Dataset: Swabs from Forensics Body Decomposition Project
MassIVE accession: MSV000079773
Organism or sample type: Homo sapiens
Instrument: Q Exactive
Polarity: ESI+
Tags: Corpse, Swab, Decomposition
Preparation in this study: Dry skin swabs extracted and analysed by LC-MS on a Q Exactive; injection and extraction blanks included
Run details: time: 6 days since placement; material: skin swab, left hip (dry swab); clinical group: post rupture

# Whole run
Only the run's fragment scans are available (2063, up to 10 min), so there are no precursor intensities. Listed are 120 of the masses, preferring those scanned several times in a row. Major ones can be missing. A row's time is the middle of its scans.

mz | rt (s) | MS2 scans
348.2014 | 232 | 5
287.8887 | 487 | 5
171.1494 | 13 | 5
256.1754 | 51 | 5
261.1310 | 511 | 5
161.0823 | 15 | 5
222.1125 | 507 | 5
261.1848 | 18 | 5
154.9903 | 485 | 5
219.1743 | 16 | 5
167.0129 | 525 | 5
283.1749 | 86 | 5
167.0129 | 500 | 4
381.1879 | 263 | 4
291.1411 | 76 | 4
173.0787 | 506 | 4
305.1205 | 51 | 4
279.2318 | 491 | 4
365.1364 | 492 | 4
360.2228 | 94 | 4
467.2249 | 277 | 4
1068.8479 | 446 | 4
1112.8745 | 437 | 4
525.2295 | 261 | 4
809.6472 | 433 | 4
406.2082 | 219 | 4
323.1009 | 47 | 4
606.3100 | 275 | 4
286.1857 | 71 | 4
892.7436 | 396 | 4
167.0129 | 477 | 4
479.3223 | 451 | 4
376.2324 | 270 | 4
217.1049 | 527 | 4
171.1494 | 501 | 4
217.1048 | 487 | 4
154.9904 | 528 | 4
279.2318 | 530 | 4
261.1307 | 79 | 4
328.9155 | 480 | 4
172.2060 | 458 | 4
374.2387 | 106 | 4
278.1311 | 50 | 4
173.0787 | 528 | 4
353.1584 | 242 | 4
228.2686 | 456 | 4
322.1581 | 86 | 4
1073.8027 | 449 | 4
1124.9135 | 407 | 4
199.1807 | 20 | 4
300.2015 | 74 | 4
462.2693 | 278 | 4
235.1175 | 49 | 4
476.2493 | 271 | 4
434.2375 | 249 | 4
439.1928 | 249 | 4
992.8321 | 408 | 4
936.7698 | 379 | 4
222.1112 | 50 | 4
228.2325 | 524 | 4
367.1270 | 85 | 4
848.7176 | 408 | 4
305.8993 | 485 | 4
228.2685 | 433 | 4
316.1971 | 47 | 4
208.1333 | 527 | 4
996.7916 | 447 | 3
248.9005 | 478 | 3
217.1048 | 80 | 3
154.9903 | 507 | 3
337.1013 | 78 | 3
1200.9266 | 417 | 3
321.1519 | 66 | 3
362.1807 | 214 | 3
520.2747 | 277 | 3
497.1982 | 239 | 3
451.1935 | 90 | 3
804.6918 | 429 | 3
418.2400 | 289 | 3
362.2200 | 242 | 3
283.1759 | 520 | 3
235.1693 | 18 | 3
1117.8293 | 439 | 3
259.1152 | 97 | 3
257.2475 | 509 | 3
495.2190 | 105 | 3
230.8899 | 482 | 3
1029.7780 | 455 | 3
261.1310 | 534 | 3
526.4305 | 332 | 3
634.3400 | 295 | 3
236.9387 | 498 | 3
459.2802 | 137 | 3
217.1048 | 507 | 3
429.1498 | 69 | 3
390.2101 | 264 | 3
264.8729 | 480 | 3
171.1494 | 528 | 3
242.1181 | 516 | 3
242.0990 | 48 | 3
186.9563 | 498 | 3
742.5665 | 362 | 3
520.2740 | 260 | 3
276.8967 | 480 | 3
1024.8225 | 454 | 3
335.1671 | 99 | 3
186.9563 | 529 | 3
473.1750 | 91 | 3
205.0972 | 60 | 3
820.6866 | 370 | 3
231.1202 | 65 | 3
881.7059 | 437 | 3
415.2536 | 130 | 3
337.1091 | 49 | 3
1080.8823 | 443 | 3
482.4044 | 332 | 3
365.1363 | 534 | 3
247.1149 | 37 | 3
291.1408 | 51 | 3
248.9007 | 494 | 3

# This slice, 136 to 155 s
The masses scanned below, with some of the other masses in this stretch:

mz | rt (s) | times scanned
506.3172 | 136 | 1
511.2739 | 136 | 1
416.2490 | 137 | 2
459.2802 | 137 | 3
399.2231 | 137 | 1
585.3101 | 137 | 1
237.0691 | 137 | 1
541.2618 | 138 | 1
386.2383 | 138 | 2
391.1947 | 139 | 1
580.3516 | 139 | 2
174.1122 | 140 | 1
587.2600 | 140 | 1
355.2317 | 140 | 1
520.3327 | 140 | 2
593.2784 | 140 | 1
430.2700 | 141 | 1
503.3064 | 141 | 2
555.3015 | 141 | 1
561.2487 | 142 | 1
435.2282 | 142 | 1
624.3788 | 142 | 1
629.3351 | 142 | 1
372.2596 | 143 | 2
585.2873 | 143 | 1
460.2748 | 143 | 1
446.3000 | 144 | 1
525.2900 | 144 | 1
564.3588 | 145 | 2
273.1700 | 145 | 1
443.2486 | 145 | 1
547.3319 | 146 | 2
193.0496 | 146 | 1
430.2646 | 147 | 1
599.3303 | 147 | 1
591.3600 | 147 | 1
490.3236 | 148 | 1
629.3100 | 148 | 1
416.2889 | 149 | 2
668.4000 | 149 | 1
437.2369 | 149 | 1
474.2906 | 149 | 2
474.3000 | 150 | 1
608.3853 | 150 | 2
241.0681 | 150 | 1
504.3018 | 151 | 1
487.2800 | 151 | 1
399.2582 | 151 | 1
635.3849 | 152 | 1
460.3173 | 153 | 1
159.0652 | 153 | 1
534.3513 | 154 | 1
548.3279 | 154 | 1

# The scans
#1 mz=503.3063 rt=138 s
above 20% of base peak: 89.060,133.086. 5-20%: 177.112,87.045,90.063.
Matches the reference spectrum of undecaethylene glycol. Formula C22H46O12, ion [M+H]+, structure OCCOCCOCCOCCOCCOCCOCCOCCOCCOCCOCCO.
Peaks:
  89.060: C4H9O2+ (piece *CCOCCO)
  87.045: C4H7O2+

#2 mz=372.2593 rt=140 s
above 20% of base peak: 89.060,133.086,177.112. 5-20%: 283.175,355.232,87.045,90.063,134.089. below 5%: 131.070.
Ion C16H38NO8+, likely [M+NH4]+ of C16H34O8; structure open. (p = 0.83).
Peaks:
  355.232: C16H35O8+ (NH3 lost)
  283.175: C12H27O7+ (C4H11NO lost)
  131.070: C6H11O3+
  89.060: C4H9O2+
  87.045: C4H7O2+

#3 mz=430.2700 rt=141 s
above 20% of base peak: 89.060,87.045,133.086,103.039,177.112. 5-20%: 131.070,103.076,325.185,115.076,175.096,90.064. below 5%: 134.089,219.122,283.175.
Low-mass fragments fit 89.060 C4H9O2+, 87.045 C4H7O2+. Often a marker: 89.060 (polyethylene glycol unit); isomers are possible.

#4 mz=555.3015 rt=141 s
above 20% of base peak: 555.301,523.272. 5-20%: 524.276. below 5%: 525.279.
Ion C23H48NaO13+, likely [M+Na]+ of C23H48O13; structure open. Another ion of the same compound would help confirm this. (p = 0.71).
Peaks:
  555.301: C23H48NaO13+ (precursor)
  523.272: C22H44NaO12+ (CH4O lost)

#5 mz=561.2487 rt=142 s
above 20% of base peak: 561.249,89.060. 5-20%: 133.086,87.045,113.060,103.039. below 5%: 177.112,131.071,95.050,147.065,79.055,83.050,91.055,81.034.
Ranked ion formulas (unconfirmed): C33H37O8+, score 0.16. Low-mass fragments fit 89.060 C4H9O2+, 87.045 C4H7O2+, 79.055 C6H7+. Often a marker: 89.060 (polyethylene glycol unit); isomers are possible.

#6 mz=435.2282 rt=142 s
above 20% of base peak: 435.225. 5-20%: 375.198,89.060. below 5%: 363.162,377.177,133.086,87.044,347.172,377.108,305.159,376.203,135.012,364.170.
Low-mass fragments fit 89.060 C4H9O2+, 87.044 C4H7O2+. Often a marker: 89.060 (polyethylene glycol unit); isomers are possible.

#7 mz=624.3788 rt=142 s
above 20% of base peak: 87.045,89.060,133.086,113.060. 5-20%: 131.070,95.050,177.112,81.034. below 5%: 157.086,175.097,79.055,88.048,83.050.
Low-mass fragments fit 89.060 C4H9O2+, 87.045 C4H7O2+. Often a marker: 89.060 (polyethylene glycol unit); isomers are possible.

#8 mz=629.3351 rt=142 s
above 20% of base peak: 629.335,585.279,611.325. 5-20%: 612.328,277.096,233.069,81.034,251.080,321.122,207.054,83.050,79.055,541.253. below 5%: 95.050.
Ranked ion formulas (unconfirmed): C36H45N4O6+, score 0.11. Mass differences fit H2O to 611.325. Low-mass fragments fit 79.055 C6H7+.

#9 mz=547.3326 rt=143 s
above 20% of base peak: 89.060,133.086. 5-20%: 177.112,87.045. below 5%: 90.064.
[M+H]+ of C24H50O13, probably dodecaethylene glycol, OCCOCCOCCOCCOCCOCCOCCOCCOCCOCCOCCOCCO. (p = 0.84).
Peaks:
  89.060: C4H9O2+ (piece *CCOCCO)
  87.045: C4H7O2+
Possible structures for C24H50O13 [M+H]+ (probability):
  0.84 dodecaethylene glycol, OCCOCCOCCOCCOCCOCCOCCOCCOCCOCCOCCOCCO
  0.16 none of these

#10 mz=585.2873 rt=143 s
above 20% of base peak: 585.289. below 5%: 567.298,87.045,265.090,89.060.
Elutes with scan 9, and together they fit one molecule, C24H50O13, as [M+H]+ there and [M+K]+ here. So this ion is probably C24H50KO13+.
Peaks:
  585.289: C24H50KO13+ (precursor)
  265.090: C10H17O8+
  89.060: C4H9O2+
  87.045: C4H7O2+

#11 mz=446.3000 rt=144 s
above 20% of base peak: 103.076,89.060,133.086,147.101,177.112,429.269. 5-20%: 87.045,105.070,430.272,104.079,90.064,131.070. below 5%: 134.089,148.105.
Ion C19H44NO10+, likely [M+NH4]+ of C19H40O10; structure open. (p = 0.98).
Peaks:
  429.269: C19H41O10+ (NH3 lost)
  147.101: C7H15O3+
  131.070: C6H11O3+
  105.070: C8H9+
  103.076: C5H11O2+
  89.060: C4H9O2+
  87.045: C4H7O2+
Possible structures for C19H40O10 [M+NH4]+ (probability):
  0.50 nonaethylene glycol monomethyl ether, COCCOCCOCCOCCOCCOCCOCCOCCOCCO
  0.50 none of these

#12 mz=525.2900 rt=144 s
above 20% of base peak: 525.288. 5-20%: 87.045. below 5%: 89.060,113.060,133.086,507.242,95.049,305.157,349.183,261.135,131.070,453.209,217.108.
Elutes with scan 1, and together they fit one molecule, C22H46O12, as [M+H]+ there and [M+Na]+ here. [M+Na]+ of C22H46O12, probably undecaethylene glycol, OCCOCCOCCOCCOCCOCCOCCOCCOCCOCCOCCO. Another ion of the same compound would help confirm this. (p = 0.90).
Peaks:
  525.288: C22H46NaO12+ (precursor)
  349.183: C14H30NaO8+
  305.157: C12H26NaO7+
  261.135: C12H21O6+
  217.108: C10H17O5+
  131.070: C6H11O3+
  113.060: C6H9O2+
  95.049: C6H7O+
  89.060: C4H9O2+ (piece *CCOCCO)
  87.045: C4H7O2+

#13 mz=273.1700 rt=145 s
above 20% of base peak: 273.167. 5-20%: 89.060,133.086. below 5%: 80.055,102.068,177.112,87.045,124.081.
Ranked ion formulas (unconfirmed): C14H25O5+, score 0.48. Low-mass fragments fit 89.060 C4H9O2+, 87.045 C4H7O2+. Often a marker: 89.060 (polyethylene glycol unit); isomers are possible.

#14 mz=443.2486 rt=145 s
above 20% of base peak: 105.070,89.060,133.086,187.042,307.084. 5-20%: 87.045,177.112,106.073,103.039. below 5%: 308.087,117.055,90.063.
Ion formula probably C19H39O11+. (p = 0.50).
Peaks:
  117.055: C5H9O3+
  105.070: C8H9+
  103.039: C4H7O3+
  89.060: C4H9O2+
  87.045: C4H7O2+
Possible structures for C19H38O11 [M+H]+ (probability):
  0.22 O=C(O)CCOCCOCCOCCOCCOCCOCCOCCOCCO
  0.09 COC(=O)COCCOCCOCCOCCOCCOCCOCCOCCO
  0.69 none of these

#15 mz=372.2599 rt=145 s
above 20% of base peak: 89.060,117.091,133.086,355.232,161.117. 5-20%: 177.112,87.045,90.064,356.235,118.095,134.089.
[M+NH4]+ of C16H34O8, probably CCOCCOCCOCCOCCOCCOCCOCCO. (p = 0.71).
Peaks:
  355.232: C16H35O8+ (NH3 lost)
  161.117: C8H17O3+ (piece *CCOCCOCCOCC)
  117.091: C6H13O2+ (piece *CCOCCOCC)
  89.060: C4H9O2+
  87.045: C4H7O2+
Possible structures for C16H34O8 [M+NH4]+ (probability):
  0.71 CCOCCOCCOCCOCCOCCOCCOCCO
  0.29 none of these

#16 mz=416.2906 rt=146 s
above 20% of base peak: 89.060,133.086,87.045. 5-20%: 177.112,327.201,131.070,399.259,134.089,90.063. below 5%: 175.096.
Ion C18H42NO9+, likely [M+NH4]+ of C18H38O9; structure open. (p = 0.81).
Peaks:
  399.259: C18H39O9+ (NH3 lost)
  327.201: C14H31O8+ (C4H11NO lost)
  175.096: C8H15O4+
  131.070: C6H11O3+
  89.060: C4H9O2+
  87.045: C4H7O2+
Possible structures for C18H38O9 [M+NH4]+ (probability):
  0.41 3,6,9,12,15,18,21,24-octaoxahexacosan-1-ol, CCOCCOCCOCCOCCOCCOCCOCCOCCO
  0.59 none of these

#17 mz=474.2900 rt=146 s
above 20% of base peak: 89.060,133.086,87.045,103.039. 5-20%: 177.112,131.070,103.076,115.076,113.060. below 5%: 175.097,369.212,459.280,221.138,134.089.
Ion C20H44NO11+, likely [M+NH4]+ of C20H40O11; structure open. A better scan would help confirm this. (p = 0.89).
Peaks:
  369.212: C16H33O9+
  221.138: C10H21O5+
  175.097: C8H15O4+
  131.070: C6H11O3+
  115.076: C6H11O2+
  113.060: C6H9O2+
  103.076: C5H11O2+
  103.039: C4H7O3+
  89.060: C4H9O2+
  87.045: C4H7O2+
Possible structures for C20H40O11 [M+NH4]+ (probability):
  0.18 CC(=O)OCCOCCOCCOCCOCCOCCOCCOCCOCCO (in silico)
  0.82 none of these

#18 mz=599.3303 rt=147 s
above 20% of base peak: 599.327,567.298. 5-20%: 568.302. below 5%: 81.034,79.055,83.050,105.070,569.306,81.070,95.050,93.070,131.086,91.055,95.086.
Ion formula probably C25H52NaO14+. Another ion of the same compound would help confirm this. (p = 0.54).
Peaks:
  599.327: C25H52NaO14+ (precursor)
  567.298: C24H48NaO13+ (CH4O lost)
  131.086: C10H11+
  105.070: C8H9+
  95.086: C7H11+
  95.050: C6H7O+
  93.070: C7H9+
  91.055: C7H7+
  83.050: C5H7O+
  81.070: C6H9+
  81.034: C5H5O+
  79.055: C6H7+

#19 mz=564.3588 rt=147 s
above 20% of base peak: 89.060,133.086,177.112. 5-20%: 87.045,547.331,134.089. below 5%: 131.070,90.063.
Appears at about the same time as scan 9, and the two masses fit one molecule, C24H50O13, as [M+H]+ there and [M+NH4]+ here. Neutral formula C24H50O13 ([M+NH4]+); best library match dodecaethylene glycol, SMILES OCCOCCOCCOCCOCCOCCOCCOCCOCCOCCOCCOCCO.
Peaks:
  547.331: C24H51O13+ (NH3 lost)
  131.070: C6H11O3+
  89.060: C4H9O2+ (piece *CCOCCO)
  87.045: C4H7O2+

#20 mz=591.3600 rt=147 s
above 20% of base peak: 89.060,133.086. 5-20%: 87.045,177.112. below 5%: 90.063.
[M+H]+ of HO-PEG13-OH (C26H54O14); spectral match. OCCOCCOCCOCCOCCOCCOCCOCCOCCOCCOCCOCCOCCO.
Peaks:
  89.060: C4H9O2+ (piece *CCOCCO)
  87.045: C4H7O2+

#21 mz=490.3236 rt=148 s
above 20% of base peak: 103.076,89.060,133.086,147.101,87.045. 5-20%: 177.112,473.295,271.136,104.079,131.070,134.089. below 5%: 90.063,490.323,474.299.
[M+NH4]+ of C21H44O11; best candidate, uncertain: COCCOCCOCCOCCOCCOCCOCCOCCOCCOCCO. A better scan would help confirm this. (p = 0.70).
Peaks:
  490.323: C21H48NO11+ (precursor)
  473.295: C21H45O11+ (NH3 lost)
  147.101: C7H15O3+
  131.070: C6H11O3+
  103.076: C5H11O2+
  89.060: C4H9O2+
  87.045: C4H7O2+
Possible structures for C21H44O11 [M+NH4]+ (probability):
  0.70 COCCOCCOCCOCCOCCOCCOCCOCCOCCOCCO
  0.30 none of these

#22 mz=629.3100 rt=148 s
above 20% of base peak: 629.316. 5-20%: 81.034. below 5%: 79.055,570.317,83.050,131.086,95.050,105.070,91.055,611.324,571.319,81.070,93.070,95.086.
Low-mass fragments fit 81.070 C6H9+, 79.055 C6H7+.

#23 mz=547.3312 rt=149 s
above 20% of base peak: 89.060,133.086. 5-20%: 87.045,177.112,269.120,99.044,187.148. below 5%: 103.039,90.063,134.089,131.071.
[M+H]+ of C24H50O13, probably dodecaethylene glycol, OCCOCCOCCOCCOCCOCCOCCOCCOCCOCCOCCOCCO. (p = 0.81). Likely class: Organooxygen compounds.
Peaks:
  269.120: C17H17O3+
  187.148: C14H19+
  131.071: C6H11O3+
  103.039: C4H7O3+
  99.044: C5H7O2+
  89.060: C4H9O2+ (piece *CCOCCO)
  87.045: C4H7O2+
Possible structures for C24H50O13 [M+H]+ (probability):
  0.81 dodecaethylene glycol, OCCOCCOCCOCCOCCOCCOCCOCCOCCOCCOCCOCCO
  0.19 none of these

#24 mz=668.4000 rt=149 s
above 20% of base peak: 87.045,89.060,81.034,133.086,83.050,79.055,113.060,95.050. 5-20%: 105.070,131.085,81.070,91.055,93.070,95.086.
Ranked ion formulas (unconfirmed): C35H58NO11+, score 0.10. Low-mass fragments fit 89.060 C4H9O2+, 87.045 C4H7O2+, 81.070 C6H9+, 79.055 C6H7+. Often a marker: 89.060 (polyethylene glycol unit); isomers are possible.

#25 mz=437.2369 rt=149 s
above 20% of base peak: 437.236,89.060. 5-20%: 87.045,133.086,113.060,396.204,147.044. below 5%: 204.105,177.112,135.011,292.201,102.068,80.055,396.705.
Tentatively Nonaethylene glycol, OCCOCCOCCOCCOCCOCCOCCOCCOCCO or a related isomer (C18H38O10, [M+Na]+). (p = 0.50).
Peaks:
  437.236: C18H38NaO10+ (precursor)
  147.044: C9H7O2+
  113.060: C6H9O2+
  89.060: C4H9O2+
  87.045: C4H7O2+
Possible structures for C18H38O10 [M+Na]+ (probability):
  0.38 Nonaethylene glycol, OCCOCCOCCOCCOCCOCCOCCOCCOCCO
  0.62 none of these

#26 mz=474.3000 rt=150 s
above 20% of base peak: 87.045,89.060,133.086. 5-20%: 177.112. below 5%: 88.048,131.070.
Low-mass fragments fit 89.060 C4H9O2+, 87.045 C4H7O2+. Often a marker: 89.060 (polyethylene glycol unit); isomers are possible.

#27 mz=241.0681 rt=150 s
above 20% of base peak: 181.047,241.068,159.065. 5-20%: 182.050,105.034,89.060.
[M+Na]+ of C9H14O6, probably triacetin, CC(=O)OCC(COC(C)=O)OC(C)=O. (p = 0.88).
Peaks:
  241.068: C9H14NaO6+ (precursor)
  181.047: C7H10NaO4+ (C2H4O2 lost)
  159.065: C7H11O4+ (C2H3NaO2 lost)
  105.034: C7H5O+
  89.060: C4H9O2+
Possible structures for C9H14O6 [M+Na]+ (probability):
  0.88 triacetin, CC(=O)OCC(COC(C)=O)OC(C)=O
  0.12 none of these

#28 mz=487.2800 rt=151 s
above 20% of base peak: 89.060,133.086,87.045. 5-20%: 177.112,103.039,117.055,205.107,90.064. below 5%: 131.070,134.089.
Ion formula C21H43O12+; adduct and structure open. (p = 0.93). Likely class: Carboxylic acids and derivatives. A better scan would help confirm this.
Peaks:
  205.107: C9H17O5+
  131.070: C6H11O3+
  117.055: C5H9O3+
  103.039: C4H7O3+
  89.060: C4H9O2+
  87.045: C4H7O2+

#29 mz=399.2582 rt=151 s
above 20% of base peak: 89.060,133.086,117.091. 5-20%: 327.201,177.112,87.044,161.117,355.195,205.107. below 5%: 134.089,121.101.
Ion C18H39O9+, likely [M+H]+ of C18H38O9; structure open. (p = 0.91).
Peaks:
  355.195: C15H31O9+ (C3H8 lost)
  327.201: C14H31O8+ (C4H8O lost)
  205.107: C9H17O5+
  161.117: C8H17O3+
  121.101: C9H13+
  117.091: C6H13O2+
  89.060: C4H9O2+
  87.044: C4H7O2+

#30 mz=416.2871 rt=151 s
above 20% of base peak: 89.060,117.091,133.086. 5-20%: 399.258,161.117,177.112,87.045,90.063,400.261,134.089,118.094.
Ion C18H42NO9+, likely [M+NH4]+ of C18H38O9; structure open. (p = 0.78). Likely class: Organooxygen compounds. A better scan would help confirm this.
Peaks:
  399.258: C18H39O9+ (NH3 lost)
  161.117: C8H17O3+
  117.091: C6H13O2+
  89.060: C4H9O2+
  87.045: C4H7O2+
Possible structures for C18H38O9 [M+NH4]+ (probability):
  0.30 3,6,9,12,15,18,21,24-octaoxahexacosan-1-ol, CCOCCOCCOCCOCCOCCOCCOCCOCCO
  0.70 none of these

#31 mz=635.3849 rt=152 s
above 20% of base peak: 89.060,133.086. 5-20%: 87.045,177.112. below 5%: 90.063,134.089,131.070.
[M+H]+ of C28H58O15, probably HO-PEG14-OH, OCCOCCOCCOCCOCCOCCOCCOCCOCCOCCOCCOCCOCCOCCO. (p = 0.83).
Peaks:
  131.070: C6H11O3+
  89.060: C4H9O2+ (piece *CCOCCO)
  87.045: C4H7O2+
Possible structures for C28H58O15 [M+H]+ (probability):
  0.83 HO-PEG14-OH, OCCOCCOCCOCCOCCOCCOCCOCCOCCOCCOCCOCCOCCOCCO
  0.17 none of these

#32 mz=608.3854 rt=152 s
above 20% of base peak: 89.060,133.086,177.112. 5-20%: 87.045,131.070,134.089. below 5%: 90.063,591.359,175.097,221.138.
Comes out with scan 20, and together they fit one molecule, C26H54O14, as [M+H]+ there and [M+NH4]+ here. [M+NH4]+ of C26H54O14. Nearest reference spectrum HO-PEG13-OH, C(COCCOCCOCCOCCOCCOCCOCCOCCOCCOCCOCCO)OCCO; the fit is partial, so an isomer is as likely.
Peaks:
  221.138: C10H21O5+
  89.060: C4H9O2+
  87.045: C4H7O2+

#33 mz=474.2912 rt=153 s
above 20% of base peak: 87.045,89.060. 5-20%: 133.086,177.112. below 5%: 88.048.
Ion C20H44NO11+, likely [M+NH4]+ of C20H40O11; structure open. (p = 1.00).
Peaks:
  89.060: C4H9O2+
  87.045: C4H7O2+
Possible structures for C20H40O11 [M+NH4]+ (probability):
  0.23 CC(=O)OCCOCCOCCOCCOCCOCCOCCOCCOCCO (in silico)
  0.77 none of these

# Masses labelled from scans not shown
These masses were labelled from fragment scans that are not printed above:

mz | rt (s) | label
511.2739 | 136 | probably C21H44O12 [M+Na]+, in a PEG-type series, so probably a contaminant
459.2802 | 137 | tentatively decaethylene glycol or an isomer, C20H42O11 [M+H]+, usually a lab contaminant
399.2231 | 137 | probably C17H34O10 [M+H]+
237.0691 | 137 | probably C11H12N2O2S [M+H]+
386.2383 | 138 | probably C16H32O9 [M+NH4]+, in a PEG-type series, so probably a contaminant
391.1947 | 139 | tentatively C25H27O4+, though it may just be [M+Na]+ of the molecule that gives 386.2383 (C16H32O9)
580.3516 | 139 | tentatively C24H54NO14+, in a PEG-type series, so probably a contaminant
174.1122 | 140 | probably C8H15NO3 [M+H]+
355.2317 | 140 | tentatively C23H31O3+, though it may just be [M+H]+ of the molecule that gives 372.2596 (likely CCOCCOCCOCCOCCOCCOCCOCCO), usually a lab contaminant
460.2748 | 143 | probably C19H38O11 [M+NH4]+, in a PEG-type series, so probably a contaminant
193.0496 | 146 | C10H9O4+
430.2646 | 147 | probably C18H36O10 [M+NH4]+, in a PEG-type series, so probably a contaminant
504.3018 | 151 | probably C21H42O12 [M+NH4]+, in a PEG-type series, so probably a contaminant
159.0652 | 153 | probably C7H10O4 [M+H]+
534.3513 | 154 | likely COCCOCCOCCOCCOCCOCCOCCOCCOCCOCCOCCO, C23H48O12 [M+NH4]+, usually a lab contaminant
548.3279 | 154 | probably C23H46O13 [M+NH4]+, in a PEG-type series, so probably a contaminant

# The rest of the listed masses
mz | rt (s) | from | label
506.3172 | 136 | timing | probably [M+NH4]+ of the molecule that gives 511.2739 (C21H44O12), in a PEG-type series, so probably a contaminant
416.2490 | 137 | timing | probably [M+NH4]+ of the molecule that gives 399.2231 (C17H34O10)
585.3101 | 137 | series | probably a PEG-type polymer or detergent, in a series with steps of C2H4O
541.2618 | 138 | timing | probably [M+K]+ of the molecule that gives 503.3064 (putatively undecaethylene glycol), usually a lab contaminant
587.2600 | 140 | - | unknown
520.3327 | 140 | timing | probably [M+NH4]+ of the molecule that gives 503.3064 (putatively undecaethylene glycol), usually a lab contaminant
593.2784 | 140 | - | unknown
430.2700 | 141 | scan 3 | unknown
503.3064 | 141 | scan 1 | putatively undecaethylene glycol, C22H46O12 [M+H]+, usually a lab contaminant
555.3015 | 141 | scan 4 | probably C23H48O13 [M+Na]+, in a PEG-type series, so probably a contaminant
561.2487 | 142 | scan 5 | unknown
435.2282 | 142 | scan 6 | unknown
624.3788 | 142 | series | probably a PEG-type polymer or detergent, in a series with steps of C2H4O
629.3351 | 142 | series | probably a PEG-type polymer or detergent, in a series with steps of C2H4O
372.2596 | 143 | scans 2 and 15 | likely CCOCCOCCOCCOCCOCCOCCOCCO, C16H34O8 [M+NH4]+, usually a lab contaminant
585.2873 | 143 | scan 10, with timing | probably [M+K]+ of the molecule that gives 547.3319 (likely dodecaethylene glycol), usually a lab contaminant
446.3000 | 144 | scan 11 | probably C19H40O10 [M+NH4]+, in a PEG-type series, so probably a contaminant
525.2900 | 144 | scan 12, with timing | probably [M+Na]+ of the molecule that gives 503.3064 (putatively undecaethylene glycol), usually a lab contaminant
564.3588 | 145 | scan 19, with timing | probably [M+NH4]+ of the molecule that gives 547.3319 (likely dodecaethylene glycol), usually a lab contaminant
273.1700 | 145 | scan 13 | unknown
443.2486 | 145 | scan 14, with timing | probably [M+H]+ of the molecule that gives 460.2748 (C19H38O11), in a PEG-type series, so probably a contaminant
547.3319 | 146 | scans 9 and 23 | likely dodecaethylene glycol, C24H50O13 [M+H]+, usually a lab contaminant
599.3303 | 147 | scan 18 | tentatively C25H52NaO14+, in a PEG-type series, so probably a contaminant
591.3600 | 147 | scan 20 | putatively HO-PEG13-OH, C26H54O14 [M+H]+, usually a lab contaminant
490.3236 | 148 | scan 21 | tentatively COCCOCCOCCOCCOCCOCCOCCOCCOCCOCCO, C21H44O11 [M+NH4]+, usually a lab contaminant
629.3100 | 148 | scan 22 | unknown
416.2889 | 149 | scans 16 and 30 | probably C18H38O9 [M+NH4]+, in a PEG-type series, so probably a contaminant
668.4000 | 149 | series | probably a PEG-type polymer or detergent, in a series with steps of C2H4O
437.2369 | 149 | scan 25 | tentatively Nonaethylene glycol or an isomer, C18H38O10 [M+Na]+, usually a lab contaminant
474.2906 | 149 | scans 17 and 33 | probably C20H40O11 [M+NH4]+, in a PEG-type series, so probably a contaminant
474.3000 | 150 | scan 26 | unknown
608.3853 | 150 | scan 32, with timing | probably [M+NH4]+ of the molecule that gives 591.3600 (putatively HO-PEG13-OH), usually a lab contaminant
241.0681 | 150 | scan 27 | likely triacetin, C9H14O6 [M+Na]+
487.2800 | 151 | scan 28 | probably C21H43O12+
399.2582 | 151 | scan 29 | probably C18H38O9 [M+H]+
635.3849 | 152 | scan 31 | likely HO-PEG14-OH, C28H58O15 [M+H]+, usually a lab contaminant
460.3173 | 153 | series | probably a PEG-type polymer or detergent, in a series with steps of C2H4O

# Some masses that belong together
- At 136 s, 2 masses probably come from one molecule, C21H44O12, in a PEG-type series, so probably a contaminant: 511.2739 [M+Na]+ and 506.3172 [M+NH4]+.
- At 137 s, 2 masses probably come from one molecule, C17H34O10: 399.2231 [M+H]+ and 416.2490 [M+NH4]+.
- At 141 s, 4 masses probably come from one molecule, putatively undecaethylene glycol (C22H46O12), usually a lab contaminant: 503.3064 [M+H]+, 525.2900 [M+Na]+, 520.3327 [M+NH4]+ and 541.2618 [M+K]+.
- At 143 s, 2 masses probably come from one molecule, C19H38O11, in a PEG-type series, so probably a contaminant: 460.2748 [M+NH4]+ and 443.2486 [M+H]+.
- At 146 s, 3 masses probably come from one molecule, likely dodecaethylene glycol (C24H50O13), usually a lab contaminant: 547.3319 [M+H]+, 564.3588 [M+NH4]+ and 585.2873 [M+K]+.
- At 147 s, 2 masses probably come from one molecule, putatively HO-PEG13-OH (C26H54O14), usually a lab contaminant: 591.3600 [M+H]+ and 608.3853 [M+NH4]+.